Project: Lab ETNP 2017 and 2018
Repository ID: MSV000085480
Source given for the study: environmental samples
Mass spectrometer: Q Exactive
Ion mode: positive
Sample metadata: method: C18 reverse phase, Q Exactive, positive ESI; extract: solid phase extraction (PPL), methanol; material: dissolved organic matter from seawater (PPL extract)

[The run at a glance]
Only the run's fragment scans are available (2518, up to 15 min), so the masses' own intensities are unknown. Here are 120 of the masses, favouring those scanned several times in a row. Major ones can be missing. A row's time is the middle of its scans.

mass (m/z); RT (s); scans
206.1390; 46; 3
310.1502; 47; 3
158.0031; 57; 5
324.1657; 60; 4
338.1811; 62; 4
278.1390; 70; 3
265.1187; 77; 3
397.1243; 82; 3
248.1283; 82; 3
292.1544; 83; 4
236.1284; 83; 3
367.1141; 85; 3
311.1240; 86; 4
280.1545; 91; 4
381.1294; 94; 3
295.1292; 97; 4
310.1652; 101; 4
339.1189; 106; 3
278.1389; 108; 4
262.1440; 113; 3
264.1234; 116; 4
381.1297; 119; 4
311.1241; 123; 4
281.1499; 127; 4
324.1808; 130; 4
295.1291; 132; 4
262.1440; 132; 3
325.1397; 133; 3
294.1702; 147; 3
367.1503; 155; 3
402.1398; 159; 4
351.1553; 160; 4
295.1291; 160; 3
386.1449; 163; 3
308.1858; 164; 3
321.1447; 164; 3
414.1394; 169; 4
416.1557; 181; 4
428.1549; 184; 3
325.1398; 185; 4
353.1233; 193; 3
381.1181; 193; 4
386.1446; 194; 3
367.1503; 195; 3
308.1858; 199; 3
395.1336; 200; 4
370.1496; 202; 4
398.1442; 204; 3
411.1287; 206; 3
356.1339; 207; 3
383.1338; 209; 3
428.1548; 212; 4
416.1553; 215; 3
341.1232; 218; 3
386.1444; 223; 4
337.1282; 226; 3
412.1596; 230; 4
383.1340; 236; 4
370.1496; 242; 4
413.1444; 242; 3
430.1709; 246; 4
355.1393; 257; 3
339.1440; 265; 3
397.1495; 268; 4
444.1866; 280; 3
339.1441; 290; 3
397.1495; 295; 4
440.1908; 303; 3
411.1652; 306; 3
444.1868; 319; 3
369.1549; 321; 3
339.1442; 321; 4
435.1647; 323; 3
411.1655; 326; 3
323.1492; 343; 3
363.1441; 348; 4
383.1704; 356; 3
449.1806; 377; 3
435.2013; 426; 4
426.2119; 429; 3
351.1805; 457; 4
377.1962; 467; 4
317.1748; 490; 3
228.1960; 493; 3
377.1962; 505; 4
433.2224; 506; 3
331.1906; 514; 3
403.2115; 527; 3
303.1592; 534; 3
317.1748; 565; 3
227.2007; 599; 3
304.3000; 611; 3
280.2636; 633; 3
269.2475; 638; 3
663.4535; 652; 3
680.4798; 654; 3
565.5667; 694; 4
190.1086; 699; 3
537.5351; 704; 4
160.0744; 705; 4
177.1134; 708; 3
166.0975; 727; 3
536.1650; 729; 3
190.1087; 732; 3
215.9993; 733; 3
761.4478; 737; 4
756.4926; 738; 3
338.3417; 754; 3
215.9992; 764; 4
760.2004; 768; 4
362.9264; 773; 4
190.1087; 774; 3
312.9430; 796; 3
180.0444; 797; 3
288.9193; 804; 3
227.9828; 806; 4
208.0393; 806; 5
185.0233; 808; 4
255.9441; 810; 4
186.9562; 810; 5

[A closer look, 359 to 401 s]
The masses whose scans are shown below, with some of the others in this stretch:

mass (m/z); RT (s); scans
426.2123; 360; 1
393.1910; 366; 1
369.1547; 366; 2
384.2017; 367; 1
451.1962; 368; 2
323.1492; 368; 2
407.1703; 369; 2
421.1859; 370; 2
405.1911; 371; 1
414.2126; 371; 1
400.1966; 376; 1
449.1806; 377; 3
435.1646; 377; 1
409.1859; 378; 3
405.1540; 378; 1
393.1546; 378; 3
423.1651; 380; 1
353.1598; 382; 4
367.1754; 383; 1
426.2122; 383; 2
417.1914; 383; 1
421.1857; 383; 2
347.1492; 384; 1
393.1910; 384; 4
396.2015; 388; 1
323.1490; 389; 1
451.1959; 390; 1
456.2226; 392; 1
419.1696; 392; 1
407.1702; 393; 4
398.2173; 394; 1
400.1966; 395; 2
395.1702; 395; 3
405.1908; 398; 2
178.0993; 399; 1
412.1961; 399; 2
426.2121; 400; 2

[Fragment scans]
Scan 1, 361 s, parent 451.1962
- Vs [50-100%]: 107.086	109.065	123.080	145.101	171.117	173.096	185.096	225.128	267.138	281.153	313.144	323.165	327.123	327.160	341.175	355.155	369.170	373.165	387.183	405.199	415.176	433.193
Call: Ion C23H31O9+, likely [M+H]+ of C23H30O9; structure open. A better scan would help confirm this.
Peak formulas, by exact mass:
  m/z 415.176 C23H27O7+ (2 H2O lost)
  m/z 373.165 C21H25O6+ (C2H6O3 lost)
  m/z 369.170 C22H25O5+
  m/z 355.155 C21H23O5+
  m/z 341.175 C21H25O4+
  m/z 327.160 C20H23O4+
  m/z 323.165 C21H23O3+
  m/z 313.144 C19H21O4+
  m/z 281.153 C19H21O2+
  m/z 267.138 C18H19O2+
  m/z 225.128 C16H17O+
  m/z 185.096 C13H13O+
  m/z 173.096 C12H13O+
  m/z 171.117 C13H15+
  m/z 145.101 C11H13+
  m/z 123.080 C8H11O+
  m/z 109.065 C7H9O+
  m/z 107.086 C8H11+

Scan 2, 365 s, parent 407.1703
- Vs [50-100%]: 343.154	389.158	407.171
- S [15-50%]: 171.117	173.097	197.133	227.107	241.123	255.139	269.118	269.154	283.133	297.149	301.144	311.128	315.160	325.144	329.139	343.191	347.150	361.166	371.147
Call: Ion C21H27O8+, likely [M+H]+ of C21H26O8; structure open.
Peak formulas, by exact mass:
  m/z 407.171 C21H27O8+ precursor
  m/z 361.166 C20H25O6+ (CH2O2 lost)
  m/z 347.150 C19H23O6+ (C2H4O2 lost)
  m/z 343.154 C20H23O5+ (CH2O2 + H2O lost)
  m/z 329.139 C19H21O5+ (C2H6O3 lost)
  m/z 325.144 C20H21O4+
  m/z 315.160 C19H23O4+ (C2H4O4 lost)
  m/z 311.128 C19H19O4+
  m/z 301.144 C18H21O4+
  m/z 297.149 C19H21O3+
  m/z 283.133 C18H19O3+
  m/z 269.154 C18H21O2+
  m/z 269.118 C17H17O3+
  m/z 255.139 C17H19O2+
  m/z 241.123 C16H17O2+
  m/z 227.107 C15H15O2+
  m/z 197.133 C15H17+
  m/z 173.097 C12H13O+
  m/z 171.117 C13H15+

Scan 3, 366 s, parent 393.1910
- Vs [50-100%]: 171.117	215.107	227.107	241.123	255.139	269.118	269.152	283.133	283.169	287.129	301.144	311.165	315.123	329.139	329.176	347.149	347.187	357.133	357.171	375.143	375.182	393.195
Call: Ion C21H29O7+, likely [M+H]+ of C21H28O7; structure open.
Peak formulas, by exact mass:
  m/z 393.195 C21H29O7+ precursor
  m/z 357.171 C21H25O5+ (2 H2O lost)
  m/z 347.149 C19H23O6+ (C2H6O lost)
  m/z 329.176 C20H25O4+ (CH2O2 + H2O lost)
  m/z 329.139 C19H21O5+
  m/z 315.123 C18H19O5+
  m/z 311.165 C20H23O3+
  m/z 301.144 C18H21O4+ (C3H8O3 lost)
  m/z 287.129 C17H19O4+
  m/z 283.169 C19H23O2+
  m/z 283.133 C18H19O3+
  m/z 255.139 C17H19O2+
  m/z 241.123 C16H17O2+
  m/z 227.107 C15H15O2+
  m/z 215.107 C14H15O2+
  m/z 171.117 C13H15+

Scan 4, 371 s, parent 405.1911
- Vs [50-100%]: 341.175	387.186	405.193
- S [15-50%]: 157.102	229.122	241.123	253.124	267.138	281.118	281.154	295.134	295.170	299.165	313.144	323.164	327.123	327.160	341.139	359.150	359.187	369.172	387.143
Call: Ion C22H29O7+, likely [M+H]+ of C22H28O7; structure open.
Peak formulas, by exact mass:
  m/z 405.193 C22H29O7+ precursor
  m/z 359.150 C20H23O6+ (C2H6O lost)
  m/z 341.175 C21H25O4+ (CH2O2 + H2O lost)
  m/z 341.139 C20H21O5+
  m/z 327.160 C20H23O4+ (C2H6O3 lost)
  m/z 327.123 C19H19O5+
  m/z 323.164 C21H23O3+
  m/z 313.144 C19H21O4+ (C3H8O3 lost)
  m/z 299.165 C19H23O3+
  m/z 295.170 C20H23O2+
  m/z 295.134 C19H19O3+
  m/z 281.154 C19H21O2+
  m/z 267.138 C18H19O2+
  m/z 241.123 C16H17O2+
  m/z 229.122 C15H17O2+
  m/z 157.102 C12H13+

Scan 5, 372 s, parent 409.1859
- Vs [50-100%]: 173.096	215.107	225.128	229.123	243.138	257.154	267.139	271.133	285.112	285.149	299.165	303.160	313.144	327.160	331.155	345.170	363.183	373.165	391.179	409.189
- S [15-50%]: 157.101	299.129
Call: Ion C21H29O8+, likely [M+H]+ of C21H28O8; structure open.
Peak formulas, by exact mass:
  m/z 409.189 C21H29O8+ precursor
  m/z 373.165 C21H25O6+ (2 H2O lost)
  m/z 345.170 C20H25O5+ (CH2O2 + H2O lost)
  m/z 331.155 C19H23O5+ (C2H6O3 lost)
  m/z 327.160 C20H23O4+
  m/z 313.144 C19H21O4+
  m/z 303.160 C18H23O4+
  m/z 299.165 C19H23O3+
  m/z 299.129 C18H19O4+
  m/z 285.149 C18H21O3+
  m/z 271.133 C17H19O3+
  m/z 267.139 C18H19O2+
  m/z 257.154 C17H21O2+
  m/z 243.138 C16H19O2+
  m/z 229.123 C15H17O2+
  m/z 225.128 C16H17O+
  m/z 215.107 C14H15O2+
  m/z 173.096 C12H13O+
  m/z 157.101 C12H13+

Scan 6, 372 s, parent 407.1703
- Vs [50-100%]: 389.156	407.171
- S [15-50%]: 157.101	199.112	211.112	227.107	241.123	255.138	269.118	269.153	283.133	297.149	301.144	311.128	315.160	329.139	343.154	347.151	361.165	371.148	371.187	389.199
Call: Ion C21H27O8+, likely [M+H]+ of C21H26O8; structure open.
Peak formulas, by exact mass:
  m/z 407.171 C21H27O8+ precursor
  m/z 361.165 C20H25O6+ (CH2O2 lost)
  m/z 343.154 C20H23O5+ (CH2O2 + H2O lost)
  m/z 329.139 C19H21O5+ (C2H6O3 lost)
  m/z 315.160 C19H23O4+ (C2H4O4 lost)
  m/z 311.128 C19H19O4+
  m/z 301.144 C18H21O4+
  m/z 297.149 C19H21O3+
  m/z 283.133 C18H19O3+
  m/z 269.153 C18H21O2+
  m/z 269.118 C17H17O3+
  m/z 255.138 C17H19O2+
  m/z 241.123 C16H17O2+
  m/z 227.107 C15H15O2+
  m/z 211.112 C15H15O+
  m/z 199.112 C14H15O+
  m/z 157.101 C12H13+

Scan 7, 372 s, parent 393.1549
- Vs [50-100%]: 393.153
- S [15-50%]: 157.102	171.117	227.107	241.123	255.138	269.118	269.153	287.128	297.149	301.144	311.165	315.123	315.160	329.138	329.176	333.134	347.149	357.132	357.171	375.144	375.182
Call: Ion C20H25O8+, likely [M+H]+ of C20H24O8; structure open.
Peak formulas, by exact mass:
  m/z 393.153 C20H25O8+ precursor
  m/z 375.144 C20H23O7+ (H2O lost)
  m/z 347.149 C19H23O6+ (CH2O2 lost)
  m/z 333.134 C18H21O6+ (C2H4O2 lost)
  m/z 329.138 C19H21O5+ (CH2O2 + H2O lost)
  m/z 315.160 C19H23O4+ (CH2O4 lost)
  m/z 315.123 C18H19O5+ (C2H6O3 lost)
  m/z 301.144 C18H21O4+ (C2H4O4 lost)
  m/z 297.149 C19H21O3+ (CH4O5 lost)
  m/z 287.128 C17H19O4+
  m/z 269.153 C18H21O2+
  m/z 269.118 C17H17O3+
  m/z 255.138 C17H19O2+
  m/z 241.123 C16H17O2+
  m/z 227.107 C15H15O2+
  m/z 171.117 C13H15+
  m/z 157.102 C12H13+

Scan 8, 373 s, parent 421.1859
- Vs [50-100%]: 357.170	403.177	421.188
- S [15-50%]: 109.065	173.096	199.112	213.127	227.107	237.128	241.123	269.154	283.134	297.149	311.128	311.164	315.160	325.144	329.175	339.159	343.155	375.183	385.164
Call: Ion C22H29O8+, likely [M+H]+ of C22H28O8; structure open.
Peak formulas, by exact mass:
  m/z 421.188 C22H29O8+ precursor
  m/z 385.164 C22H25O6+ (2 H2O lost)
  m/z 357.170 C21H25O5+ (CH2O2 + H2O lost)
  m/z 343.155 C20H23O5+ (C2H6O3 lost)
  m/z 339.159 C21H23O4+
  m/z 329.175 C20H25O4+ (C2H4O4 lost)
  m/z 325.144 C20H21O4+
  m/z 315.160 C19H23O4+
  m/z 311.164 C20H23O3+
  m/z 311.128 C19H19O4+
  m/z 297.149 C19H21O3+
  m/z 283.134 C18H19O3+
  m/z 269.154 C18H21O2+
  m/z 241.123 C16H17O2+
  m/z 237.128 C17H17O+
  m/z 227.107 C15H15O2+
  m/z 213.127 C15H17O+
  m/z 199.112 C14H15O+
  m/z 173.096 C12H13O+
  m/z 109.065 C7H9O+

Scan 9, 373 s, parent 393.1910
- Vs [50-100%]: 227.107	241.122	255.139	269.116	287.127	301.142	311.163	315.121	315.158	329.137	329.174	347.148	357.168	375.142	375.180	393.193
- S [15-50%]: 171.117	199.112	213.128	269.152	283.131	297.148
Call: Ion C21H29O7+, likely [M+H]+ of C21H28O7; structure open.

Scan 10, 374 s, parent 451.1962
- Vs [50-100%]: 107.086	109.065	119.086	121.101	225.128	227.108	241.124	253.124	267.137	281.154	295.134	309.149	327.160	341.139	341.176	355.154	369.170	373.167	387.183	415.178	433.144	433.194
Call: Ion formula probably C23H31O9+.
Peak formulas, by exact mass:
  m/z 369.170 C22H25O5+
  m/z 355.154 C21H23O5+
  m/z 341.176 C21H25O4+
  m/z 341.139 C20H21O5+
  m/z 327.160 C20H23O4+
  m/z 309.149 C20H21O3+
  m/z 281.154 C19H21O2+
  m/z 253.124 C17H17O2+
  m/z 241.124 C16H17O2+
  m/z 227.108 C15H15O2+
  m/z 225.128 C16H17O+
  m/z 121.101 C9H13+
  m/z 119.086 C9H11+
  m/z 109.065 C7H9O+
  m/z 107.086 C8H11+

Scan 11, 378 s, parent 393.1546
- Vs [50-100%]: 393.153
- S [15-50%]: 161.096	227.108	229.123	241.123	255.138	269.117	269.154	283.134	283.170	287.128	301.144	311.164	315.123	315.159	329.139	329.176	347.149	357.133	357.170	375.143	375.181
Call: Ion C20H25O8+, likely [M+H]+ of C20H24O8; structure open.
Peak formulas, by exact mass:
  m/z 393.153 C20H25O8+ precursor
  m/z 375.143 C20H23O7+ (H2O lost)
  m/z 357.133 C20H21O6+ (2 H2O lost)
  m/z 347.149 C19H23O6+ (CH2O2 lost)
  m/z 329.139 C19H21O5+ (CH2O2 + H2O lost)
  m/z 315.159 C19H23O4+ (CH2O4 lost)
  m/z 315.123 C18H19O5+ (C2H6O3 lost)
  m/z 301.144 C18H21O4+ (C2H4O4 lost)
  m/z 287.128 C17H19O4+
  m/z 283.134 C18H19O3+
  m/z 269.154 C18H21O2+
  m/z 269.117 C17H17O3+
  m/z 255.138 C17H19O2+
  m/z 241.123 C16H17O2+
  m/z 229.123 C15H17O2+
  m/z 227.108 C15H15O2+
  m/z 161.096 C11H13O+

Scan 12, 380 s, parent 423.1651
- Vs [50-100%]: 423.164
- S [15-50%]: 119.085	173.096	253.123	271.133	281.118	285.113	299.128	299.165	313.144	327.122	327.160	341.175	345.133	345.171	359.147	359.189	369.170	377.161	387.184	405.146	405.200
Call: Ion C21H27O9+, likely [M+H]+ of C21H26O9; structure open. Class: Prenol lipids. A better scan would help confirm this.
Peak formulas, by exact mass:
  m/z 423.164 C21H27O9+ precursor
  m/z 377.161 C20H25O7+ (CH2O2 lost)
  m/z 345.171 C20H25O5+ (CH2O4 lost)
  m/z 345.133 C19H21O6+ (C2H6O3 lost)
  m/z 327.160 C20H23O4+ (CH4O5 lost)
  m/z 313.144 C19H21O4+
  m/z 299.165 C19H23O3+
  m/z 299.128 C18H19O4+
  m/z 285.113 C17H17O4+
  m/z 281.118 C18H17O3+
  m/z 271.133 C17H19O3+
  m/z 253.123 C17H17O2+
  m/z 173.096 C12H13O+
  m/z 119.085 C9H11+

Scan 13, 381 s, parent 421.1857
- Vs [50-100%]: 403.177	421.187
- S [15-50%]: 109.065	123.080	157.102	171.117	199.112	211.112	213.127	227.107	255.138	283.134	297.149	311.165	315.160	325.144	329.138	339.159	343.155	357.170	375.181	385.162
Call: Ion C22H29O8+, likely [M+H]+ of C22H28O8; structure open.
Ranked candidates for C22H28O8 [M+H]+:
  CC1CC12C(=O)C1=C(C(=O)C2O)C2(C)CCCC(C)(CC(=O)O)C2C(O)C1OC=O 10%
  something else 90%
Peak formulas, by exact mass:
  m/z 421.187 C22H29O8+ precursor
  m/z 375.181 C21H27O6+ (CH2O2 lost)
  m/z 357.170 C21H25O5+ (CH2O2 + H2O lost)
  m/z 343.155 C20H23O5+ (C2H6O3 lost)
  m/z 339.159 C21H23O4+
  m/z 329.138 C19H21O5+ (C3H8O3 lost)
  m/z 325.144 C20H21O4+
  m/z 315.160 C19H23O4+
  m/z 311.165 C20H23O3+
  m/z 297.149 C19H21O3+
  m/z 283.134 C18H19O3+
  m/z 255.138 C17H19O2+
  m/z 227.107 C15H15O2+
  m/z 213.127 C15H17O+
  m/z 211.112 C15H15O+
  m/z 199.112 C14H15O+
  m/z 171.117 C13H15+
  m/z 157.102 C12H13+
  m/z 123.080 C8H11O+
  m/z 109.065 C7H9O+

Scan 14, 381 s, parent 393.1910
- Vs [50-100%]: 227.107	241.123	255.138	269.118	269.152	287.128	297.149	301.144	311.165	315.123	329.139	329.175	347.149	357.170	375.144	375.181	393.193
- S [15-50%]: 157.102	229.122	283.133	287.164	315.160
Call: Ion C21H29O7+, likely [M+H]+ of C21H28O7; structure open.
Peak formulas, by exact mass:
  m/z 393.193 C21H29O7+ precursor
  m/z 375.181 C21H27O6+ (H2O lost)
  m/z 357.170 C21H25O5+ (2 H2O lost)
  m/z 347.149 C19H23O6+ (C2H6O lost)
  m/z 329.175 C20H25O4+ (CH2O2 + H2O lost)
  m/z 329.139 C19H21O5+
  m/z 315.160 C19H23O4+ (C2H6O3 lost)
  m/z 315.123 C18H19O5+
  m/z 311.165 C20H23O3+
  m/z 301.144 C18H21O4+ (C3H8O3 lost)
  m/z 297.149 C19H21O3+
  m/z 287.164 C18H23O3+
  m/z 287.128 C17H19O4+
  m/z 283.133 C18H19O3+
  m/z 255.138 C17H19O2+
  m/z 241.123 C16H17O2+
  m/z 229.122 C15H17O2+
  m/z 227.107 C15H15O2+
  m/z 157.102 C12H13+

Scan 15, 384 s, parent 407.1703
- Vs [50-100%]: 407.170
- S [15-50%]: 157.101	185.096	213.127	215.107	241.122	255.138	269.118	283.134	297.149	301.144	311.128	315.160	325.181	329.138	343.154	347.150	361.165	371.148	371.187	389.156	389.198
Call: Ion C21H27O8+, likely [M+H]+ of C21H26O8; structure open.
Peak formulas, by exact mass:
  m/z 407.170 C21H27O8+ precursor
  m/z 371.148 C21H23O6+ (2 H2O lost)
  m/z 361.165 C20H25O6+ (CH2O2 lost)
  m/z 347.150 C19H23O6+ (C2H4O2 lost)
  m/z 343.154 C20H23O5+ (CH2O2 + H2O lost)
  m/z 329.138 C19H21O5+ (C2H6O3 lost)
  m/z 315.160 C19H23O4+ (C2H4O4 lost)
  m/z 311.128 C19H19O4+
  m/z 301.144 C18H21O4+
  m/z 297.149 C19H21O3+
  m/z 283.134 C18H19O3+
  m/z 269.118 C17H17O3+
  m/z 255.138 C17H19O2+
  m/z 241.122 C16H17O2+
  m/z 215.107 C14H15O2+
  m/z 213.127 C15H17O+
  m/z 185.096 C13H13O+
  m/z 157.101 C12H13+

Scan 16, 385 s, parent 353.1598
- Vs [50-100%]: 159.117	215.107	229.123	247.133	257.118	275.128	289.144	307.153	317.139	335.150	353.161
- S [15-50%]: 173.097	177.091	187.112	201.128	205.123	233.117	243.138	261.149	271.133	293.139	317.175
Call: Ion C18H25O7+, likely [M+H]+ of C18H24O7; structure open.
Peak formulas, by exact mass:
  m/z 353.161 C18H25O7+ precursor
  m/z 335.150 C18H23O6+ (H2O lost)
  m/z 317.139 C18H21O5+ (2 H2O lost)
  m/z 293.139 C16H21O5+ (C2H4O2 lost)
  m/z 289.144 C17H21O4+ (CH2O2 + H2O lost)
  m/z 275.128 C16H19O4+ (C2H6O3 lost)
  m/z 271.133 C17H19O3+
  m/z 261.149 C16H21O3+ (C2H4O4 lost)
  m/z 257.118 C16H17O3+
  m/z 247.133 C15H19O3+
  m/z 243.138 C16H19O2+
  m/z 233.117 C14H17O3+
  m/z 229.123 C15H17O2+
  m/z 215.107 C14H15O2+
  m/z 205.123 C13H17O2+
  m/z 201.128 C14H17O+
  m/z 187.112 C13H15O+
  m/z 177.091 C11H13O2+
  m/z 173.097 C12H13O+
  m/z 159.117 C12H15+

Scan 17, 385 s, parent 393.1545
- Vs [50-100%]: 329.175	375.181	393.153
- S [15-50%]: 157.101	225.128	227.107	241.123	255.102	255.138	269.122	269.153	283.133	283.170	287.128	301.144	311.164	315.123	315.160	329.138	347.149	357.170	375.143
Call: Ion C20H25O8+, likely [M+H]+ of C20H24O8; structure open.
Peak formulas, by exact mass:
  m/z 393.153 C20H25O8+ precursor
  m/z 347.149 C19H23O6+ (CH2O2 lost)
  m/z 329.138 C19H21O5+ (CH2O2 + H2O lost)
  m/z 315.160 C19H23O4+ (CH2O4 lost)
  m/z 315.123 C18H19O5+ (C2H6O3 lost)
  m/z 301.144 C18H21O4+ (C2H4O4 lost)
  m/z 287.128 C17H19O4+
  m/z 283.133 C18H19O3+
  m/z 269.153 C18H21O2+
  m/z 255.138 C17H19O2+
  m/z 255.102 C16H15O3+
  m/z 241.123 C16H17O2+
  m/z 227.107 C15H15O2+
  m/z 225.128 C16H17O+
  m/z 157.101 C12H13+

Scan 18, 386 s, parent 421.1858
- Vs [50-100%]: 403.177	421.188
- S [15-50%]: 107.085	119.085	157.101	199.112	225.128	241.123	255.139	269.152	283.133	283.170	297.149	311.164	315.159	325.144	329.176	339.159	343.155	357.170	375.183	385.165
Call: Ion C22H29O8+, likely [M+H]+ of C22H28O8; structure open.
Peak formulas, by exact mass:
  m/z 421.188 C22H29O8+ precursor
  m/z 385.165 C22H25O6+ (2 H2O lost)
  m/z 357.170 C21H25O5+ (CH2O2 + H2O lost)
  m/z 343.155 C20H23O5+ (C2H6O3 lost)
  m/z 339.159 C21H23O4+
  m/z 329.176 C20H25O4+ (C2H4O4 lost)
  m/z 325.144 C20H21O4+
  m/z 315.159 C19H23O4+
  m/z 311.164 C20H23O3+
  m/z 297.149 C19H21O3+
  m/z 283.170 C19H23O2+
  m/z 283.133 C18H19O3+
  m/z 241.123 C16H17O2+
  m/z 225.128 C16H17O+
  m/z 199.112 C14H15O+
  m/z 157.101 C12H13+
  m/z 119.085 C9H11+
  m/z 107.085 C8H11+

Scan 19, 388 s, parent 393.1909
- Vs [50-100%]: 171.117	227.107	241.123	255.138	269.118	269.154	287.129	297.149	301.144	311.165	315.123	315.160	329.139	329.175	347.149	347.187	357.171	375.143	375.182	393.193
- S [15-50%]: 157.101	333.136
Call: Ion C21H29O7+, likely [M+H]+ of C21H28O7; structure open.
Peak formulas, by exact mass:
  m/z 393.193 C21H29O7+ precursor
  m/z 357.171 C21H25O5+ (2 H2O lost)
  m/z 347.149 C19H23O6+ (C2H6O lost)
  m/z 329.175 C20H25O4+ (CH2O2 + H2O lost)
  m/z 329.139 C19H21O5+
  m/z 315.160 C19H23O4+ (C2H6O3 lost)
  m/z 315.123 C18H19O5+
  m/z 311.165 C20H23O3+
  m/z 301.144 C18H21O4+ (C3H8O3 lost)
  m/z 297.149 C19H21O3+
  m/z 287.129 C17H19O4+
  m/z 269.154 C18H21O2+
  m/z 255.138 C17H19O2+
  m/z 241.123 C16H17O2+
  m/z 227.107 C15H15O2+
  m/z 171.117 C13H15+
  m/z 157.101 C12H13+

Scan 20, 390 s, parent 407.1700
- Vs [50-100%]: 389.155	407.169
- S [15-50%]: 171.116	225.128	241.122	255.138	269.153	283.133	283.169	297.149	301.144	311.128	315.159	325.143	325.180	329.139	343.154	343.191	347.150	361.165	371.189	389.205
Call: Ion C21H27O8+, likely [M+H]+ of C21H26O8; structure open.
Peak formulas, by exact mass:
  m/z 407.169 C21H27O8+ precursor
  m/z 361.165 C20H25O6+ (CH2O2 lost)
  m/z 347.150 C19H23O6+ (C2H4O2 lost)
  m/z 343.154 C20H23O5+ (CH2O2 + H2O lost)
  m/z 329.139 C19H21O5+ (C2H6O3 lost)
  m/z 325.143 C20H21O4+
  m/z 315.159 C19H23O4+ (C2H4O4 lost)
  m/z 311.128 C19H19O4+
  m/z 301.144 C18H21O4+
  m/z 297.149 C19H21O3+
  m/z 283.169 C19H23O2+
  m/z 283.133 C18H19O3+
  m/z 255.138 C17H19O2+
  m/z 241.122 C16H17O2+
  m/z 225.128 C16H17O+
  m/z 171.116 C13H15+

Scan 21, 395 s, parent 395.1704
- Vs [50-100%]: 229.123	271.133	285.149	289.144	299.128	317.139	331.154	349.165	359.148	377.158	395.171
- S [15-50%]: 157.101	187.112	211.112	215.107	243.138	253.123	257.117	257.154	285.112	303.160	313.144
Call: Ion C20H27O8+, likely [M+H]+ of C20H26O8; structure open.
Peak formulas, by exact mass:
  m/z 395.171 C20H27O8+ precursor
  m/z 349.165 C19H25O6+ (CH2O2 lost)
  m/z 331.154 C19H23O5+ (CH2O2 + H2O lost)
  m/z 317.139 C18H21O5+ (C2H6O3 lost)
  m/z 313.144 C19H21O4+
  m/z 303.160 C18H23O4+ (C2H4O4 lost)
  m/z 299.128 C18H19O4+
  m/z 289.144 C17H21O4+
  m/z 285.149 C18H21O3+
  m/z 285.112 C17H17O4+
  m/z 271.133 C17H19O3+
  m/z 257.154 C17H21O2+
  m/z 257.117 C16H17O3+
  m/z 253.123 C17H17O2+
  m/z 243.138 C16H19O2+
  m/z 229.123 C15H17O2+
  m/z 215.107 C14H15O2+
  m/z 211.112 C15H15O+
  m/z 187.112 C13H15O+
  m/z 157.101 C12H13+

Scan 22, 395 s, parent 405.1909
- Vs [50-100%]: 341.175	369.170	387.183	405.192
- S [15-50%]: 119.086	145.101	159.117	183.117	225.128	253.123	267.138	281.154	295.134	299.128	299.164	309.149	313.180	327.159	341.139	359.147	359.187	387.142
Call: Ion C22H29O7+, likely [M+H]+ of C22H28O7; structure open.
Peak formulas, by exact mass:
  m/z 405.192 C22H29O7+ precursor
  m/z 369.170 C22H25O5+ (2 H2O lost)
  m/z 359.187 C21H27O5+ (CH2O2 lost)
  m/z 341.175 C21H25O4+ (CH2O2 + H2O lost)
  m/z 341.139 C20H21O5+
  m/z 327.159 C20H23O4+ (C2H6O3 lost)
  m/z 313.180 C20H25O3+ (C2H4O4 lost)
  m/z 309.149 C20H21O3+
  m/z 299.164 C19H23O3+
  m/z 299.128 C18H19O4+
  m/z 295.134 C19H19O3+
  m/z 281.154 C19H21O2+
  m/z 267.138 C18H19O2+
  m/z 253.123 C17H17O2+
  m/z 225.128 C16H17O+
  m/z 183.117 C14H15+
  m/z 159.117 C12H15+
  m/z 145.101 C11H13+
  m/z 119.086 C9H11+

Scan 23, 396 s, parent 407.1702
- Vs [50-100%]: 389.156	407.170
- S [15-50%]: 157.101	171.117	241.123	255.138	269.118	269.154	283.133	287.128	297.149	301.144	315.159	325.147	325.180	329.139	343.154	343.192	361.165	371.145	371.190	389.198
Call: Ion C21H27O8+, likely [M+H]+ of C21H26O8; structure open.
Peak formulas, by exact mass:
  m/z 407.170 C21H27O8+ precursor
  m/z 361.165 C20H25O6+ (CH2O2 lost)
  m/z 343.154 C20H23O5+ (CH2O2 + H2O lost)
  m/z 329.139 C19H21O5+ (C2H6O3 lost)
  m/z 315.159 C19H23O4+ (C2H4O4 lost)
  m/z 301.144 C18H21O4+
  m/z 297.149 C19H21O3+
  m/z 287.128 C17H19O4+
  m/z 283.133 C18H19O3+
  m/z 269.154 C18H21O2+
  m/z 269.118 C17H17O3+
  m/z 255.138 C17H19O2+
  m/z 241.123 C16H17O2+
  m/z 171.117 C13H15+
  m/z 157.101 C12H13+

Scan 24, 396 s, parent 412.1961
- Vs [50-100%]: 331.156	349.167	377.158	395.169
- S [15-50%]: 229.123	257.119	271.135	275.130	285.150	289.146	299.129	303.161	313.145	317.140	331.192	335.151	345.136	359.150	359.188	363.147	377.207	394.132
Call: Ion formula probably C20H30NO8+. This ion alone may not settle the call.

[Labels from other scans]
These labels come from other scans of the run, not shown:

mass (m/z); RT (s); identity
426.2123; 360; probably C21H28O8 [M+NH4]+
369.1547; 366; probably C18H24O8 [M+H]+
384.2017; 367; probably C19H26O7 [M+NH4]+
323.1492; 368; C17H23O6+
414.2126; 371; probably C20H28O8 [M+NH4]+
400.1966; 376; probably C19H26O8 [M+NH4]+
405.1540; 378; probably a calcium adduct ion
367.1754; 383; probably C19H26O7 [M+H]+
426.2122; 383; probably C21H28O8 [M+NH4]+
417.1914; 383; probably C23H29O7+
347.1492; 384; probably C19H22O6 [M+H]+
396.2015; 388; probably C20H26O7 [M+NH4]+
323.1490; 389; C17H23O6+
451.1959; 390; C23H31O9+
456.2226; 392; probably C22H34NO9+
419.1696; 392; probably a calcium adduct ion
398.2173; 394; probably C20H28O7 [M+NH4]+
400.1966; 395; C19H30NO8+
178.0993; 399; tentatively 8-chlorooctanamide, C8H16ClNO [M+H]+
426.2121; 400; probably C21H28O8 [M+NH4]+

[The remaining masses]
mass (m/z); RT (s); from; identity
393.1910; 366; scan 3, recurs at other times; probably C21H28O7 [M+H]+ (perhaps background, or a peak's tail)
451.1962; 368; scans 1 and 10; probably C23H30O9 [M+H]+
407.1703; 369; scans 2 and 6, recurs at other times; probably C21H26O8 [M+H]+ (perhaps background, or a peak's tail)
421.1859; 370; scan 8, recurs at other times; probably C22H28O8 [M+H]+ (perhaps background, or a peak's tail)
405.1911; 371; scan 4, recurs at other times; probably C22H28O7 [M+H]+ (perhaps background, or a peak's tail)
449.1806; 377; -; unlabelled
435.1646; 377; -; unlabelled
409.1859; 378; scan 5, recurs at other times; probably C21H28O8 [M+H]+ (perhaps background, or a peak's tail)
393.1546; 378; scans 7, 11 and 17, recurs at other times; probably C20H24O8 [M+H]+ (perhaps background, or a peak's tail)
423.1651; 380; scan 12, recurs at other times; probably C21H26O9 [M+H]+ (perhaps background, or a peak's tail)
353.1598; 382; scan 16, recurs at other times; probably C18H24O7 [M+H]+ (perhaps background, or a peak's tail)
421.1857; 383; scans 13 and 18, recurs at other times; probably C22H28O8 [M+H]+ (perhaps background, or a peak's tail)
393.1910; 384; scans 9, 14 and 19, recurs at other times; probably C21H28O7 [M+H]+ (perhaps background, or a peak's tail)
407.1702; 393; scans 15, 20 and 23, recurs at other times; probably C21H26O8 [M+H]+ (perhaps background, or a peak's tail)
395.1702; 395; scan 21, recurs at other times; probably C20H26O8 [M+H]+ (perhaps background, or a peak's tail)
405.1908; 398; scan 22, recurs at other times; probably C22H28O7 [M+H]+ (perhaps background, or a peak's tail)
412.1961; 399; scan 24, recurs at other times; tentatively C20H30NO8+ (perhaps background, or a peak's tail)